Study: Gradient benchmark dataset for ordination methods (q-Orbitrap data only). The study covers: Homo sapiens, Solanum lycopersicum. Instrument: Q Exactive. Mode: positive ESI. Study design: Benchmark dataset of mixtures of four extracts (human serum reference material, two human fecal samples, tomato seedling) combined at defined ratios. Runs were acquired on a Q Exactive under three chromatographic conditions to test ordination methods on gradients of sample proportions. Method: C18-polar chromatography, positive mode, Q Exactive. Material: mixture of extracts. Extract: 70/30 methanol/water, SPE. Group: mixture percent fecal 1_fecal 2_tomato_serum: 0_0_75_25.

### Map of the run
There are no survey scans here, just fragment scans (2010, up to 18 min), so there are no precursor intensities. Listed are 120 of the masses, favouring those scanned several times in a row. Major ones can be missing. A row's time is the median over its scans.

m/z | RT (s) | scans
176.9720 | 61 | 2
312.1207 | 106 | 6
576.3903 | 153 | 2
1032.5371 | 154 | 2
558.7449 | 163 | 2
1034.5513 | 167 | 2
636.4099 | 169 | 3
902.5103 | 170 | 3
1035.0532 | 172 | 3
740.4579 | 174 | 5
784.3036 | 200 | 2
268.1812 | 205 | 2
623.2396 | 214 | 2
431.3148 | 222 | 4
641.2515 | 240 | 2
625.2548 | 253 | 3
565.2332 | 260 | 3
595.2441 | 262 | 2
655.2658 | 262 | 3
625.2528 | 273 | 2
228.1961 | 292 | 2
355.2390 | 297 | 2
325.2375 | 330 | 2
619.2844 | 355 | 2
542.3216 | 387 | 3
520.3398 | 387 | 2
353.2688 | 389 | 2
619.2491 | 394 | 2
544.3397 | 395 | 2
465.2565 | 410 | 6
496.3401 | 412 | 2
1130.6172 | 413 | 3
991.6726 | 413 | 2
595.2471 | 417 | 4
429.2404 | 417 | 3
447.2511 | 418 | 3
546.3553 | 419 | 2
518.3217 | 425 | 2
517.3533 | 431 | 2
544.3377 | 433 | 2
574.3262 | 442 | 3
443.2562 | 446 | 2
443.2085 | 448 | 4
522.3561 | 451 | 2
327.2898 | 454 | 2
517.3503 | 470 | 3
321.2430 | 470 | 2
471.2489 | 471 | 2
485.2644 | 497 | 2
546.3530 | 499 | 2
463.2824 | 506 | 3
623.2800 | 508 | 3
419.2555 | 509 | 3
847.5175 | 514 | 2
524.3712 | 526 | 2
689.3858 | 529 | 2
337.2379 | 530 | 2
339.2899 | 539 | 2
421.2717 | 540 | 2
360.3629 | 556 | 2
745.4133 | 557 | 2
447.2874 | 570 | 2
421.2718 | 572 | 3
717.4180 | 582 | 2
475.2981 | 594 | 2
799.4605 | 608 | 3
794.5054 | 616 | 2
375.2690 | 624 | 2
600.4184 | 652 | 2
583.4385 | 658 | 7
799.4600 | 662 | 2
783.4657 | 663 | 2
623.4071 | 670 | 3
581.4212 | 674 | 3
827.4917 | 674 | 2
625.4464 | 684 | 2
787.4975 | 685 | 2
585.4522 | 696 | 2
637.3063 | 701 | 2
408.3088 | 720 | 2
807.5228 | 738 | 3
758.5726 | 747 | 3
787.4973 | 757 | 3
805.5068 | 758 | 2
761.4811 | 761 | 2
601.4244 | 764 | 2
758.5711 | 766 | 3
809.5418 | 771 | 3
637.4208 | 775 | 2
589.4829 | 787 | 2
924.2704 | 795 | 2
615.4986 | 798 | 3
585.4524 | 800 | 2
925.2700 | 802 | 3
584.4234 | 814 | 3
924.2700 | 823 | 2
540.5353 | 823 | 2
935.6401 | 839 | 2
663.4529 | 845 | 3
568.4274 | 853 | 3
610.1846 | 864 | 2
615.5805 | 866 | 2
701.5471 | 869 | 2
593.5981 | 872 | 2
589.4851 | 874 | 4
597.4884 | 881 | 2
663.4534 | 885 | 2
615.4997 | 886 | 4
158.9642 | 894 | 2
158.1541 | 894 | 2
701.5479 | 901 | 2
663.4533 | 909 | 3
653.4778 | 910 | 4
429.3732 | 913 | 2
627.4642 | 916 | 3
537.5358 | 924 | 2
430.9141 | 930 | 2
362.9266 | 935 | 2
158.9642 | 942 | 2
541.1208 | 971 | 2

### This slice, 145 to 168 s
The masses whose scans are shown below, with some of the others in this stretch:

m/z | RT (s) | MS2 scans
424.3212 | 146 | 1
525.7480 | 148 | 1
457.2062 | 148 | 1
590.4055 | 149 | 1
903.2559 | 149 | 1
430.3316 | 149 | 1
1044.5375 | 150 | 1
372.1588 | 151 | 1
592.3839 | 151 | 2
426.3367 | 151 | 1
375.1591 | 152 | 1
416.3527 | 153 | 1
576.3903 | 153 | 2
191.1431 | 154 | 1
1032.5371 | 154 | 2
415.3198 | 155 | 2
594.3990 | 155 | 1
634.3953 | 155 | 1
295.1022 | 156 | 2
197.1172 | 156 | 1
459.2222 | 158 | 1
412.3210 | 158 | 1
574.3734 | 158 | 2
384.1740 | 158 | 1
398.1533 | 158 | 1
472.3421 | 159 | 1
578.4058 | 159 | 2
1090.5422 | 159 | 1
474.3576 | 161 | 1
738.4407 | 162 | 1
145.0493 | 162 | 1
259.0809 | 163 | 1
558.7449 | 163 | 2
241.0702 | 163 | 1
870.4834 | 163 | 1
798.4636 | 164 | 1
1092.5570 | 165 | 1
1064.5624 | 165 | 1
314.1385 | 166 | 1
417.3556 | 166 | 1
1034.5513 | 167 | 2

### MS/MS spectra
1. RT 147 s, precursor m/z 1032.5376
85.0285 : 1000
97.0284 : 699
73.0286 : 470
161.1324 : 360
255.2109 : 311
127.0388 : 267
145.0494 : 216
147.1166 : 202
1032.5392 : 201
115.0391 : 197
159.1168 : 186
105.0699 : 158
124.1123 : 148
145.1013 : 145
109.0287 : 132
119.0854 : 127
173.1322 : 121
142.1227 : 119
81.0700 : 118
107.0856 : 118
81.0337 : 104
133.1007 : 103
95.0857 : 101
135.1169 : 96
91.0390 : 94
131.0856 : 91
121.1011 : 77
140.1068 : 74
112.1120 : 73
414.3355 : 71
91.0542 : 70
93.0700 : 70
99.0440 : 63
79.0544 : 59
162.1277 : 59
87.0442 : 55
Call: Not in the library, but it fragments like Tomatine (CC1CCC2(NC1)OC1CC3C4CCC5CC(OC6OC(CO)C(OC7OC(CO)C(O)C(OC8OCC(O)C(O)C8O)C7OC7OC(CO)C(O)C(O)C7O)C(O)C6O)CCC5(C)C4CCC3(C)C1C2C) offset by -2.0157 = -H2. Likely C50H81NO21, observed as [M+H]+. The scaffold is a hypothesis.
Annotated peaks:
- m/z 1032.5392 C50H82NO21+ precursor
- m/z 414.3355 C27H44NO2+
- m/z 255.2109 C19H27+
- m/z 173.1322 C13H17+
- m/z 161.1324 C12H17+
- m/z 159.1168 C12H15+
- m/z 147.1166 C11H15+
- m/z 145.1013 C11H13+
- m/z 145.0494 C6H9O4+
- m/z 135.1169 C10H15+
- m/z 133.1007 C10H13+
- m/z 131.0856 C10H11+
- m/z 127.0388 C6H7O3+
- m/z 124.1123 C8H14N+
- m/z 119.0854 C9H11+
- m/z 115.0391 C5H7O3+
- m/z 109.0287 C6H5O2+
- m/z 107.0856 C8H11+
- m/z 105.0699 C8H9+
- m/z 99.0440 C5H7O2+
- m/z 97.0284 C5H5O2+
- m/z 95.0857 C7H11+
- m/z 93.0700 C7H9+
- m/z 91.0542 C7H7+
- m/z 91.0390 C3H7O3+
- m/z 87.0442 C4H7O2+
- m/z 85.0285 C4H5O2+
- m/z 81.0700 C6H9+
- m/z 81.0337 C5H5O+
- m/z 79.0544 C6H7+
- m/z 73.0286 C3H5O2+

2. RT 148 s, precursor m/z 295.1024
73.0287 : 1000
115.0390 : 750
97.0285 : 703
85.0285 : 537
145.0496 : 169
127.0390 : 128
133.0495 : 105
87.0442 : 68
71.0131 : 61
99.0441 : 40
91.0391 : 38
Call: Ion formula C11H19O9+; adduct and structure open.
Annotated peaks:
- m/z 145.0496 C6H9O4+
- m/z 133.0495 C5H9O4+
- m/z 127.0390 C6H7O3+
- m/z 115.0390 C5H7O3+
- m/z 99.0441 C5H7O2+
- m/z 97.0285 C5H5O2+
- m/z 87.0442 C4H7O2+
- m/z 85.0285 C4H5O2+
- m/z 73.0287 C3H5O2+
- m/z 71.0131 C3H3O2+

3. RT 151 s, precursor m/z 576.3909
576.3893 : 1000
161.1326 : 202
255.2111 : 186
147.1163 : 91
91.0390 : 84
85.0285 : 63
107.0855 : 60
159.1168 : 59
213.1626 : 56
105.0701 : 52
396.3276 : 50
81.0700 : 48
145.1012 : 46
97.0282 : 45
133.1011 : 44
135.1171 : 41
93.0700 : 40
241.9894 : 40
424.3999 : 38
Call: Ion formula C33H54NO7+; adduct and structure open. Class: Steroids and steroid derivatives.
Annotated peaks:
- m/z 576.3893 C33H54NO7+ precursor
- m/z 255.2111 C19H27+
- m/z 161.1326 C12H17+
- m/z 159.1168 C12H15+
- m/z 147.1163 C11H15+
- m/z 145.1012 C11H13+
- m/z 135.1171 C10H15+
- m/z 133.1011 C10H13+
- m/z 107.0855 C8H11+
- m/z 105.0701 C8H9+
- m/z 97.0282 C5H5O2+
- m/z 93.0700 C7H9+
- m/z 91.0390 C3H7O3+
- m/z 85.0285 C4H5O2+
- m/z 81.0700 C6H9+

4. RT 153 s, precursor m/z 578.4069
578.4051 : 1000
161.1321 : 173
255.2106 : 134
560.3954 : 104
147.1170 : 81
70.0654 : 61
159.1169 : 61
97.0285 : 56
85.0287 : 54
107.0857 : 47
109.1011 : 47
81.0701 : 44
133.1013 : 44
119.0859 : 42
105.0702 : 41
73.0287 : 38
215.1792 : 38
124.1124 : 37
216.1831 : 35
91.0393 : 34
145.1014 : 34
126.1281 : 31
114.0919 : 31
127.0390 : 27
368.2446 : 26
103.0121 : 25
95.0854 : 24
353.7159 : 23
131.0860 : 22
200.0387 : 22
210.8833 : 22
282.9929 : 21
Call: Ion C33H56NO7+, likely [M+H]+ of C33H55NO7; structure open.
Annotated peaks:
- m/z 578.4051 C33H56NO7+ precursor
- m/z 560.3954 C33H54NO6+ (H2O lost)
- m/z 255.2106 C19H27+
- m/z 215.1792 C16H23+
- m/z 161.1321 C12H17+
- m/z 159.1169 C12H15+
- m/z 147.1170 C11H15+
- m/z 145.1014 C11H13+
- m/z 133.1013 C10H13+
- m/z 131.0860 C10H11+
- m/z 127.0390 C6H7O3+
- m/z 126.1281 C8H16N+
- m/z 124.1124 C8H14N+
- m/z 119.0859 C9H11+
- m/z 114.0919 C6H12NO+
- m/z 109.1011 C8H13+
- m/z 107.0857 C8H11+
- m/z 105.0702 C8H9+
- m/z 97.0285 C5H5O2+
- m/z 95.0854 C7H11+
- m/z 91.0393 C3H7O3+
- m/z 85.0287 C4H5O2+
- m/z 81.0701 C6H9+
- m/z 73.0287 C3H5O2+
- m/z 70.0654 C4H8N+
Candidates for C33H55NO7 [M+H]+, with the chance of each:
- CC1CCC2(NC1)OC1CC3C4CCC5CC(OC6OC(CO)C(O)C(O)C6O)CCC5(C)C4CCC3(C)C1C2C, p=40%
- Capsicastrine, CC1CCC(C(C)C2C(O)CC3C4CC=C5CC(OC6OC(CO)C(O)C(O)C6O)CCC5(C)C4CCC32C)NC1, p=15%
- other, p=45%

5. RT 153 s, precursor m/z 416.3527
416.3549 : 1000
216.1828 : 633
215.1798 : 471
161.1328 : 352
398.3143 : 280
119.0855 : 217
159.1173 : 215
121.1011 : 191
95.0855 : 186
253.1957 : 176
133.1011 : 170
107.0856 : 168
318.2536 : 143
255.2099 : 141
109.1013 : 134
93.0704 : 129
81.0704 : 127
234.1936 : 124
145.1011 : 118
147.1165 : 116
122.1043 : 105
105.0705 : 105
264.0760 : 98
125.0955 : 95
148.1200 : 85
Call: Ion formula C27H46NO2+; adduct and structure open.
Annotated peaks:
- m/z 416.3549 C27H46NO2+ precursor
- m/z 255.2099 C19H27+
- m/z 215.1798 C16H23+
- m/z 161.1328 C12H17+
- m/z 159.1173 C12H15+
- m/z 147.1165 C11H15+
- m/z 145.1011 C11H13+
- m/z 133.1011 C10H13+
- m/z 125.0955 C8H13O+
- m/z 119.0855 C9H11+
- m/z 109.1013 C8H13+
- m/z 107.0856 C8H11+
- m/z 105.0705 C8H9+
- m/z 95.0855 C7H11+
- m/z 93.0704 C7H9+
- m/z 81.0704 C6H9+

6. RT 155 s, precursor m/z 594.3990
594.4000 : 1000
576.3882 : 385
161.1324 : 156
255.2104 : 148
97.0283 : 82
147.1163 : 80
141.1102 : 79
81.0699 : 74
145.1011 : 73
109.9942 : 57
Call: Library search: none. Tentative formulas, best first: C33H56NO8+ 0.77; C31H57NNaO8+ 0.21. The first would be C33H55NO8 as [M+H]+. Under C33H56NO8+: fragments: 576.3882 C33H54NO7+, 255.2104 C19H27+, 161.1324 C12H17+, 147.1163 C11H15+, 145.1011 C11H13+, 97.0283 C5H5O2+, 81.0699 C6H9+. Neutral losses: H2O to 576.3882.

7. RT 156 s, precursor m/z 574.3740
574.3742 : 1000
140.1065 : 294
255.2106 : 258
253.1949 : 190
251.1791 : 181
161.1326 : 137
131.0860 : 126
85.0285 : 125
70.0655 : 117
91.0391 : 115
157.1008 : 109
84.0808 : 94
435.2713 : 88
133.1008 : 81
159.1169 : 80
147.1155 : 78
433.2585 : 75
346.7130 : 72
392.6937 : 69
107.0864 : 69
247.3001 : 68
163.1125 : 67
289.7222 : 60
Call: Ion C33H52NO7+, likely [M+H]+ of C33H51NO7; structure open. Class: Steroids and steroid derivatives.
Annotated peaks:
- m/z 574.3742 C33H52NO7+ precursor
- m/z 433.2585 C25H37O6+
- m/z 255.2106 C19H27+
- m/z 253.1949 C19H25+
- m/z 251.1791 C19H23+
- m/z 163.1125 C11H15O+
- m/z 161.1326 C12H17+
- m/z 159.1169 C12H15+
- m/z 157.1008 C12H13+
- m/z 140.1065 C8H14NO+
- m/z 133.1008 C10H13+
- m/z 131.0860 C10H11+
- m/z 107.0864 C8H11+
- m/z 91.0391 C3H7O3+
- m/z 85.0285 C4H5O2+
- m/z 84.0808 C5H10N+
- m/z 70.0655 C4H8N+

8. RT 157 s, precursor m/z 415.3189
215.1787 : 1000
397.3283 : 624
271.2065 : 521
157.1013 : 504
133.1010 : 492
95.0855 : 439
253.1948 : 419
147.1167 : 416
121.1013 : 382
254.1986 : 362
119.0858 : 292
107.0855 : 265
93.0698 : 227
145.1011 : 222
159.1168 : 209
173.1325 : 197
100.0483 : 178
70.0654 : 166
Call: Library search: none. No confident formula. Low-mass fragments fit 173.1325 C13H17+, 159.1168 C12H15+, 157.1013 C12H13+, 147.1167 C11H15+, 145.1011 C11H13+, 133.1010 C10H13+, 119.0858 C9H11+, 107.0855 C8H11+, 95.0855 C7H11+, 93.0698 C7H9+, 70.0654 C4H8N+.

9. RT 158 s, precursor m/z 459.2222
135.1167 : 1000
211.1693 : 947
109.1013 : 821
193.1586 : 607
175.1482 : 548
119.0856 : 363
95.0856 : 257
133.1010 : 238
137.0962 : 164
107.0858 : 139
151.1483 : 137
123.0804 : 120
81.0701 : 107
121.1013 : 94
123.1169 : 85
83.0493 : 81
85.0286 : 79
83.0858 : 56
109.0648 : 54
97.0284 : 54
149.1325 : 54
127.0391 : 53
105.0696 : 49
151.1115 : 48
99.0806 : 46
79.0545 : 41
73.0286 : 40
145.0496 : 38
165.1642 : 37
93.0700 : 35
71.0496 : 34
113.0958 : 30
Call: [M+H]+ of C22H34O10; a weak lead is CC1=CC(=O)CC(C)(C)C1CCC(C)OC1OC(COC(=O)CC(=O)O)C(O)C(O)C1O or something close to it. Class: Fatty Acyls.
Annotated peaks:
- m/z 211.1693 C13H23O2+
- m/z 193.1586 C13H21O+
- m/z 175.1482 C13H19+
- m/z 151.1483 C11H19+
- m/z 151.1115 C10H15O+
- m/z 149.1325 C11H17+
- m/z 137.0962 C9H13O+
- m/z 135.1167 C10H15+
- m/z 133.1010 C10H13+
- m/z 127.0391 C6H7O3+
- m/z 123.1169 C9H15+
- m/z 123.0804 C8H11O+
- m/z 119.0856 C9H11+
- m/z 109.1013 C8H13+
- m/z 109.0648 C7H9O+
- m/z 107.0858 C8H11+
- m/z 105.0696 C8H9+
- m/z 99.0806 C6H11O+
- m/z 97.0284 C5H5O2+
- m/z 95.0856 C7H11+
- m/z 85.0286 C4H5O2+
- m/z 83.0858 C6H11+
- m/z 83.0493 C5H7O+
- m/z 81.0701 C6H9+
- m/z 79.0545 C6H7+
- m/z 73.0286 C3H5O2+
Candidates for C22H34O10 [M+H]+, with the chance of each:
- CC1=CC(=O)CC(C)(C)C1CCC(C)OC1OC(COC(=O)CC(=O)O)C(O)C(O)C1O, p=40%
- other, p=60%

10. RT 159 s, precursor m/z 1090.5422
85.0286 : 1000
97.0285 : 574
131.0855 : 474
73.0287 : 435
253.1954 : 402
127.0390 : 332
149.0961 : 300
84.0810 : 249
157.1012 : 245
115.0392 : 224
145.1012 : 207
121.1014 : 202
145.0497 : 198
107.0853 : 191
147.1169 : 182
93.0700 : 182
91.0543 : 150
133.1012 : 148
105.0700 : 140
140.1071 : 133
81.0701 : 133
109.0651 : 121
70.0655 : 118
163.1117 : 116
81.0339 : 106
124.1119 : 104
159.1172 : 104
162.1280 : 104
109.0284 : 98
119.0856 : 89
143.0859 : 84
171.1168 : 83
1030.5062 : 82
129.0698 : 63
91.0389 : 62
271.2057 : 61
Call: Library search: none. No confident formula. Low-mass fragments fit 171.1168 C13H15+, 163.1117 C11H15O+, 162.1280 C11H16N+, 159.1172 C12H15+, 157.1012 C12H13+, 149.0961 C10H13O+, 147.1169 C11H15+, 145.1012 C11H13+, 145.0497 C6H9O4+, 143.0859 C11H11+, 140.1071 C8H14NO+, 133.1012 C10H13+, 131.0855 C10H11+, 129.0698 C10H9+, 127.0390 C6H7O3+, 124.1119 C8H14N+, 119.0856 C9H11+, 115.0392 C5H7O3+, 109.0651 C7H9O+, 109.0284 C6H5O2+, 107.0853 C8H11+, 105.0700 C8H9+, 97.0285 C5H5O2+, 93.0700 C7H9+, 91.0543 C7H7+, 91.0389 C3H7O3+, 85.0286 C4H5O2+, 84.0810 C5H10N+, 81.0701 C6H9+, 81.0339 C5H5O+, 73.0287 C3H5O2+, 70.0655 C4H8N+.

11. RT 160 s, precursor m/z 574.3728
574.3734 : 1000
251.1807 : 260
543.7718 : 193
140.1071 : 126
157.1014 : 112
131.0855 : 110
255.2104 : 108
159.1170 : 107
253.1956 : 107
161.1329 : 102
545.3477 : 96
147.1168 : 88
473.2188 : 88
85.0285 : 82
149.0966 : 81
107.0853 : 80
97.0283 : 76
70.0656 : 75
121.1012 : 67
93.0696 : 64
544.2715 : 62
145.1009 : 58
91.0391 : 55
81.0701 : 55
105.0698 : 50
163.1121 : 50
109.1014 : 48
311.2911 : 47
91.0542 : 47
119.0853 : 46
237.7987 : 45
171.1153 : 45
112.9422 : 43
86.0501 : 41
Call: Ion C33H52NO7+, likely [M+H]+ of C33H51NO7; structure open. Class: Steroids and steroid derivatives. This scan alone may not settle the call.
Annotated peaks:
- m/z 574.3734 C33H52NO7+ precursor
- m/z 545.3477 C32H49O7+ (CH3N lost)
- m/z 255.2104 C19H27+
- m/z 253.1956 C19H25+
- m/z 163.1121 C11H15O+
- m/z 161.1329 C12H17+
- m/z 159.1170 C12H15+
- m/z 157.1014 C12H13+
- m/z 149.0966 C10H13O+
- m/z 147.1168 C11H15+
- m/z 145.1009 C11H13+
- m/z 140.1071 C8H14NO+
- m/z 131.0855 C10H11+
- m/z 119.0853 C9H11+
- m/z 109.1014 C8H13+
- m/z 107.0853 C8H11+
- m/z 105.0698 C8H9+
- m/z 97.0283 C5H5O2+
- m/z 93.0696 C7H9+
- m/z 91.0542 C7H7+
- m/z 91.0391 C3H7O3+
- m/z 85.0285 C4H5O2+
- m/z 81.0701 C6H9+
- m/z 70.0656 C4H8N+

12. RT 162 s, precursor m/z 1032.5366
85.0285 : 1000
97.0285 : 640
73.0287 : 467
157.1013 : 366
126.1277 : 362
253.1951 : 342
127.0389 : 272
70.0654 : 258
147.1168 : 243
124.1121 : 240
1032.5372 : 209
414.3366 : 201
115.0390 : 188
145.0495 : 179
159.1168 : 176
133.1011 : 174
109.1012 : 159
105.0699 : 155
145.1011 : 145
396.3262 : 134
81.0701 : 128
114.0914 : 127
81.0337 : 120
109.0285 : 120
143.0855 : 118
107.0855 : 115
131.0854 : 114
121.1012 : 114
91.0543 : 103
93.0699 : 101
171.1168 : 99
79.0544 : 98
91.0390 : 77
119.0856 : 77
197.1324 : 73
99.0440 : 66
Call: Likely Dehydrotomatine, CC1CCC2(NC1)OC1CC3C4CC=C5CC(OC6OC(CO)C(OC7OC(CO)C(O)C(OC8OCC(O)C(O)C8O)C7OC7OC(CO)C(O)C(O)C7O)C(O)C6O)CCC5(C)C4CCC3(C)C1C2C or a close isomer (C50H81NO21, [M+H]+). Class: Steroids and steroid derivatives.
Annotated peaks:
- m/z 1032.5372 C50H82NO21+ precursor
- m/z 414.3366 C27H44NO2+
- m/z 396.3262 C27H42NO+
- m/z 253.1951 C19H25+
- m/z 197.1324 C15H17+
- m/z 171.1168 C13H15+
- m/z 159.1168 C12H15+
- m/z 157.1013 C12H13+
- m/z 147.1168 C11H15+
- m/z 145.1011 C11H13+
- m/z 145.0495 C6H9O4+
- m/z 143.0855 C11H11+
- m/z 133.1011 C10H13+
- m/z 131.0854 C10H11+
- m/z 127.0389 C6H7O3+
- m/z 126.1277 C8H16N+
- m/z 124.1121 C8H14N+
- m/z 119.0856 C9H11+
- m/z 115.0390 C5H7O3+
- m/z 114.0914 C6H12NO+
- m/z 109.1012 C8H13+
- m/z 109.0285 C6H5O2+
- m/z 107.0855 C8H11+
- m/z 105.0699 C8H9+
- m/z 99.0440 C5H7O2+
- m/z 97.0285 C5H5O2+
- m/z 93.0699 C7H9+
- m/z 91.0543 C7H7+
- m/z 91.0390 C3H7O3+
- m/z 85.0285 C4H5O2+
- m/z 81.0701 C6H9+
- m/z 81.0337 C5H5O+
- m/z 79.0544 C6H7+
- m/z 73.0287 C3H5O2+
- m/z 70.0654 C4H8N+

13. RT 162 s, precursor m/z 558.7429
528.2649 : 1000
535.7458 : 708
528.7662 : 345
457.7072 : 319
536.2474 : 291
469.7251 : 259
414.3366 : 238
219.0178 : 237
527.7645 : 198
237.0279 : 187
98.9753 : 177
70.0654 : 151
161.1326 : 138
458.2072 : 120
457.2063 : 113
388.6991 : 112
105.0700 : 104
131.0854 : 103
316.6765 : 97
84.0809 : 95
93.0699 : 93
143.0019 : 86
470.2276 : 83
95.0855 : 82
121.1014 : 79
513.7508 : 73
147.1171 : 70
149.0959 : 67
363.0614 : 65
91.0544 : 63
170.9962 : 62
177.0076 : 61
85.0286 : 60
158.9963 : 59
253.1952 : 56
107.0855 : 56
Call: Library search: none. No confident formula. Low-mass fragments fit 161.1326 C12H17+, 149.0959 C10H13O+, 147.1171 C11H15+, 131.0854 C10H11+, 107.0855 C8H11+, 105.0700 C8H9+, 95.0855 C7H11+, 93.0699 C7H9+, 91.0544 C7H7+, 85.0286 C4H5O2+, 84.0809 C5H10N+, 70.0654 C4H8N+.

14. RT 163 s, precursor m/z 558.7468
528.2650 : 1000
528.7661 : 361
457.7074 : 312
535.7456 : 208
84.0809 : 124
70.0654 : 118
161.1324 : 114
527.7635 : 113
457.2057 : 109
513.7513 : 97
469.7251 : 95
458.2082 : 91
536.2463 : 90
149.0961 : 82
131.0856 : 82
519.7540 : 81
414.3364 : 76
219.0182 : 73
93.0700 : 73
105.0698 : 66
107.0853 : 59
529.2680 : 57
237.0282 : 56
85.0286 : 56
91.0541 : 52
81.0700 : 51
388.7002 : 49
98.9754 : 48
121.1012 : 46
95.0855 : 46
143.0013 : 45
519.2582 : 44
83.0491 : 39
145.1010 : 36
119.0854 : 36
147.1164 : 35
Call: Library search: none. No confident formula. Low-mass fragments fit 161.1324 C12H17+, 149.0961 C10H13O+, 131.0856 C10H11+, 107.0853 C8H11+, 105.0698 C8H9+, 93.0700 C7H9+, 91.0541 C7H7+, 85.0286 C4H5O2+, 84.0809 C5H10N+, 81.0700 C6H9+, 70.0654 C4H8N+.

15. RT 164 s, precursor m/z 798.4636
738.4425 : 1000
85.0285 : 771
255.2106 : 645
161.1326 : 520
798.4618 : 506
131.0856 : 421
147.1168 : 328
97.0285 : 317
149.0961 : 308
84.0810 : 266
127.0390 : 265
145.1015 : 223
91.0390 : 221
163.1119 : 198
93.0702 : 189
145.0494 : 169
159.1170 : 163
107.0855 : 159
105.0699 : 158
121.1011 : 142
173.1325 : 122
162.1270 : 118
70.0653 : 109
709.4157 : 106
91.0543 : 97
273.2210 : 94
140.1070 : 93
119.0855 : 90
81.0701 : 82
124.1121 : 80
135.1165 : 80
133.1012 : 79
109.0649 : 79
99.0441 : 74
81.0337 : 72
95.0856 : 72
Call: Ion C41H68NO14+, likely [M+H]+ of C41H67NO14; structure open.
Annotated peaks:
- m/z 798.4618 C41H68NO14+ precursor
- m/z 738.4425 C39H64NO12+ (C2H4O2 lost)
- m/z 709.4157 C38H61O12+ (C3H7NO2 lost)
- m/z 273.2210 C19H29O+
- m/z 255.2106 C19H27+
- m/z 173.1325 C13H17+
- m/z 163.1119 C11H15O+
- m/z 162.1270 C11H16N+
- m/z 161.1326 C12H17+
- m/z 159.1170 C12H15+
- m/z 149.0961 C10H13O+
- m/z 147.1168 C11H15+
- m/z 145.1015 C11H13+
- m/z 145.0494 C6H9O4+
- m/z 140.1070 C8H14NO+
- m/z 135.1165 C10H15+
- m/z 133.1012 C10H13+
- m/z 131.0856 C10H11+
- m/z 127.0390 C6H7O3+
- m/z 124.1121 C8H14N+
- m/z 119.0855 C9H11+
- m/z 109.0649 C7H9O+
- m/z 107.0855 C8H11+
- m/z 105.0699 C8H9+
- m/z 99.0441 C5H7O2+
- m/z 97.0285 C5H5O2+
- m/z 95.0856 C7H11+
- m/z 93.0702 C7H9+
- m/z 91.0543 C7H7+
- m/z 91.0390 C3H7O3+
- m/z 85.0285 C4H5O2+
- m/z 84.0810 C5H10N+
- m/z 81.0701 C6H9+
- m/z 81.0337 C5H5O+
- m/z 70.0653 C4H8N+

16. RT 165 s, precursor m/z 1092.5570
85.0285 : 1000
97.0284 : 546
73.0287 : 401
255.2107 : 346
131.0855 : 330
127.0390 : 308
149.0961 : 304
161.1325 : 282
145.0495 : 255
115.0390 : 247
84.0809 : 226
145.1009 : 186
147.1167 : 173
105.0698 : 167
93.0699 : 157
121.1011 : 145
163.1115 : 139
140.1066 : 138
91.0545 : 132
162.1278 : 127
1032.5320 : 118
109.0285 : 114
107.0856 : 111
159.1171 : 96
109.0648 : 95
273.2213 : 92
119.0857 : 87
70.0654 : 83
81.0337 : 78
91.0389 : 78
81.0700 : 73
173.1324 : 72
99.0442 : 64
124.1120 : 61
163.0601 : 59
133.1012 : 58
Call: Ion formula probably C52H86NO23+.
Annotated peaks:
- m/z 273.2213 C19H29O+
- m/z 255.2107 C19H27+
- m/z 173.1324 C13H17+
- m/z 163.1115 C11H15O+
- m/z 163.0601 C6H11O5+
- m/z 162.1278 C11H16N+
- m/z 161.1325 C12H17+
- m/z 159.1171 C12H15+
- m/z 149.0961 C10H13O+
- m/z 147.1167 C11H15+
- m/z 145.1009 C11H13+
- m/z 145.0495 C6H9O4+
- m/z 140.1066 C8H14NO+
- m/z 133.1012 C10H13+
- m/z 131.0855 C10H11+
- m/z 127.0390 C6H7O3+
- m/z 124.1120 C8H14N+
- m/z 119.0857 C9H11+
- m/z 115.0390 C5H7O3+
- m/z 109.0648 C7H9O+
- m/z 109.0285 C6H5O2+
- m/z 107.0856 C8H11+
- m/z 105.0698 C8H9+
- m/z 99.0442 C5H7O2+
- m/z 97.0284 C5H5O2+
- m/z 93.0699 C7H9+
- m/z 91.0545 C7H7+
- m/z 91.0389 C3H7O3+
- m/z 85.0285 C4H5O2+
- m/z 84.0809 C5H10N+
- m/z 81.0700 C6H9+
- m/z 81.0337 C5H5O+
- m/z 73.0287 C3H5O2+
- m/z 70.0654 C4H8N+
Candidates for C52H85NO23 [M+H]+, with the chance of each:
- CC(=O)OC1CC(C)CNC12OC1CC3C4CCC5CC(OC6OC(CO)C(OC7OC(CO)C(O)C(OC8OCC(O)C(O)C8O)C7OC7OC(CO)C(O)C(O)C7O)C(O)C6O)CCC5(C)C4CCC3(C)C1C2C, p=23%
- other, p=77%

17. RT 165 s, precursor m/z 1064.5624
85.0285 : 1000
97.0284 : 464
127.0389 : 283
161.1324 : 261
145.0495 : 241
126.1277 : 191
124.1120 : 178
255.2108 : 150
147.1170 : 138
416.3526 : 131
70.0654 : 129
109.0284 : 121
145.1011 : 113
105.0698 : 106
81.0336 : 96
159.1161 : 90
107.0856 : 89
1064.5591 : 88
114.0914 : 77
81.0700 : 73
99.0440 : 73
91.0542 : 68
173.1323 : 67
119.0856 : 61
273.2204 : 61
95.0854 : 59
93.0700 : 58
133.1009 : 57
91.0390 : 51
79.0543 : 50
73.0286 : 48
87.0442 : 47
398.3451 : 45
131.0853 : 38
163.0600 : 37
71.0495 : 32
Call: [M+H]+ of C51H85NO22; a weak lead is CC1CCC2(NC1)OC1CC3C4CCC5CC(OC6OC(CO)C(OC7OC(CO)C(O)C(OC8OC(CO)C(O)C(O)C8O)C7OC7OC(CO)C(O)C(O)C7O)C(O)C6O)CCC5(C)C4CCC3(C)C1C2C or something close to it. Class: Steroids and steroid derivatives.
Annotated peaks:
- m/z 1064.5591 C51H86NO22+ precursor
- m/z 416.3526 C27H46NO2+
- m/z 255.2108 C19H27+
- m/z 173.1323 C13H17+
- m/z 161.1324 C12H17+
- m/z 159.1161 C12H15+
- m/z 147.1170 C11H15+
- m/z 145.1011 C11H13+
- m/z 145.0495 C6H9O4+
- m/z 133.1009 C10H13+
- m/z 127.0389 C6H7O3+
- m/z 126.1277 C8H16N+
- m/z 124.1120 C8H14N+
- m/z 119.0856 C9H11+
- m/z 114.0914 C6H12NO+
- m/z 109.0284 C6H5O2+
- m/z 107.0856 C8H11+
- m/z 105.0698 C8H9+
- m/z 99.0440 C5H7O2+
- m/z 97.0284 C5H5O2+
- m/z 95.0854 C7H11+
- m/z 93.0700 C7H9+
- m/z 91.0542 C7H7+
- m/z 91.0390 C3H7O3+
- m/z 87.0442 C4H7O2+
- m/z 85.0285 C4H5O2+
- m/z 81.0700 C6H9+
- m/z 81.0336 C5H5O+
- m/z 79.0543 C6H7+
- m/z 73.0286 C3H5O2+
- m/z 70.0654 C4H8N+

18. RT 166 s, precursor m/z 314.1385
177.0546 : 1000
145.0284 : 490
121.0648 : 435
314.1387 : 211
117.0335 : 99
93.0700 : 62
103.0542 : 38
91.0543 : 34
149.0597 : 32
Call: Neutral formula C18H19NO4 ([M+H]+); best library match feruloyltyramine, SMILES COc1cc(C=CC(=O)NCCc2ccc(O)cc2)ccc1O. Class: Phenols.
Annotated peaks:
- m/z 314.1387 C18H20NO4+ precursor
- m/z 177.0546 C10H9O3+ feruloyl acylium
- m/z 149.0597 C9H9O2+ (*C=Cc1ccc(O)c(OC)c1)
- m/z 145.0284 C9H5O2+
- m/z 121.0648 C8H9O+ (*CCc1ccc(O)cc1)
- m/z 117.0335 C8H5O+
- m/z 103.0542 C8H7+
- m/z 93.0700 C7H9+
- m/z 91.0543 C7H7+ benzyl/tropylium

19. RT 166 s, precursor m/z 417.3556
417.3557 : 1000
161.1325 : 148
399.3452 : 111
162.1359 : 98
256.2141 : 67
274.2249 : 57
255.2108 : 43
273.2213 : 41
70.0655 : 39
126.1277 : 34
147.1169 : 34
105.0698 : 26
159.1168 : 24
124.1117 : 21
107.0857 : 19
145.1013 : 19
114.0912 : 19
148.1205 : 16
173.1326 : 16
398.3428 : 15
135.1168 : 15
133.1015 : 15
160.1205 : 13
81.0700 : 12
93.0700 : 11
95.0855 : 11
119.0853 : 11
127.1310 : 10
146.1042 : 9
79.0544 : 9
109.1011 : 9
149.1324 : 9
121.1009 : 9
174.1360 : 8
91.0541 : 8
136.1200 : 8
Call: [M+H]+ of C27H45NO2; best candidate, uncertain: Tomatidine, CC1CCC2(NC1)OC1CC3C4CCC5CC(O)CCC5(C)C4CCC3(C)C1C2C. What was isolated is the M+1 isotope of that ion.

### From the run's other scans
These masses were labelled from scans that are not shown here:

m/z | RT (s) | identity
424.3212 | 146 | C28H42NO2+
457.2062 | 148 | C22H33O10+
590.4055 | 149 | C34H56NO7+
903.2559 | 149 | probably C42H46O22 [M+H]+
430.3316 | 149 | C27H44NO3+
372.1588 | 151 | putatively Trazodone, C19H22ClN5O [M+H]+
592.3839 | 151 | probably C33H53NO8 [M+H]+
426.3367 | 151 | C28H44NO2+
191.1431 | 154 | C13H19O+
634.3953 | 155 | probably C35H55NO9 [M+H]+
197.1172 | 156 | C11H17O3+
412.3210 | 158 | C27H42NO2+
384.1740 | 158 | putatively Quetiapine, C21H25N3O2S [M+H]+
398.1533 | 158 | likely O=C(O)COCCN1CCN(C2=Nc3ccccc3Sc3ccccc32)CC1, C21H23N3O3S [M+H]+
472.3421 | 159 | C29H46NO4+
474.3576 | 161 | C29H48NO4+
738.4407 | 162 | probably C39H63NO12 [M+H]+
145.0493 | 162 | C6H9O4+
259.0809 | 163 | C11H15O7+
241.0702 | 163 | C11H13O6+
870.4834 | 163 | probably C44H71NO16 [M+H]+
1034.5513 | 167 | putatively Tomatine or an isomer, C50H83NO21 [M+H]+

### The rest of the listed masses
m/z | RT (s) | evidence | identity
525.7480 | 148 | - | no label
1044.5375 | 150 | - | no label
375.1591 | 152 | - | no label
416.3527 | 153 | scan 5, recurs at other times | C27H46NO2+ (perhaps background, or a peak's tail)
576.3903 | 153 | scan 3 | C33H54NO7+
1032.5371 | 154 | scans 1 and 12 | likely Dehydrotomatine or an isomer, C50H81NO21 [M+H]+
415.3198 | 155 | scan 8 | no label
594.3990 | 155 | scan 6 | no label
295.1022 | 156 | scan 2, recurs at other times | C11H19O9+ (perhaps background, or a peak's tail)
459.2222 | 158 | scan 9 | tentatively CC1=CC(=O)CC(C)(C)C1CCC(C)OC1OC(COC(=O)CC(=O)O)C(O)C(O)C1O or an isomer, C22H34O10 [M+H]+
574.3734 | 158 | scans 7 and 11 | probably C33H51NO7 [M+H]+
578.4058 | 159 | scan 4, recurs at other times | probably C33H55NO7 [M+H]+ (perhaps background, or a peak's tail)
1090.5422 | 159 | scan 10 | no label
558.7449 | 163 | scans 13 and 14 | no label
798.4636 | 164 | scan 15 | probably C41H67NO14 [M+H]+
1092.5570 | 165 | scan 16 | tentatively C52H86NO23+
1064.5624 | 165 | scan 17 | tentatively CC1CCC2(NC1)OC1CC3C4CCC5CC(OC6OC(CO)C(OC7OC(CO)C(O)C(OC8OC(CO)C(O)C(O)C8O)C7OC7OC(CO)C(O)C(O)C7O)C(O)C6O)CCC5(C)C4CCC3(C)C1C2C or an isomer, C51H85NO22 [M+H]+
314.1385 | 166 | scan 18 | putatively feruloyltyramine, C18H19NO4 [M+H]+
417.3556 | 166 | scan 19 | perhaps an isotope peak of C27H46NO2+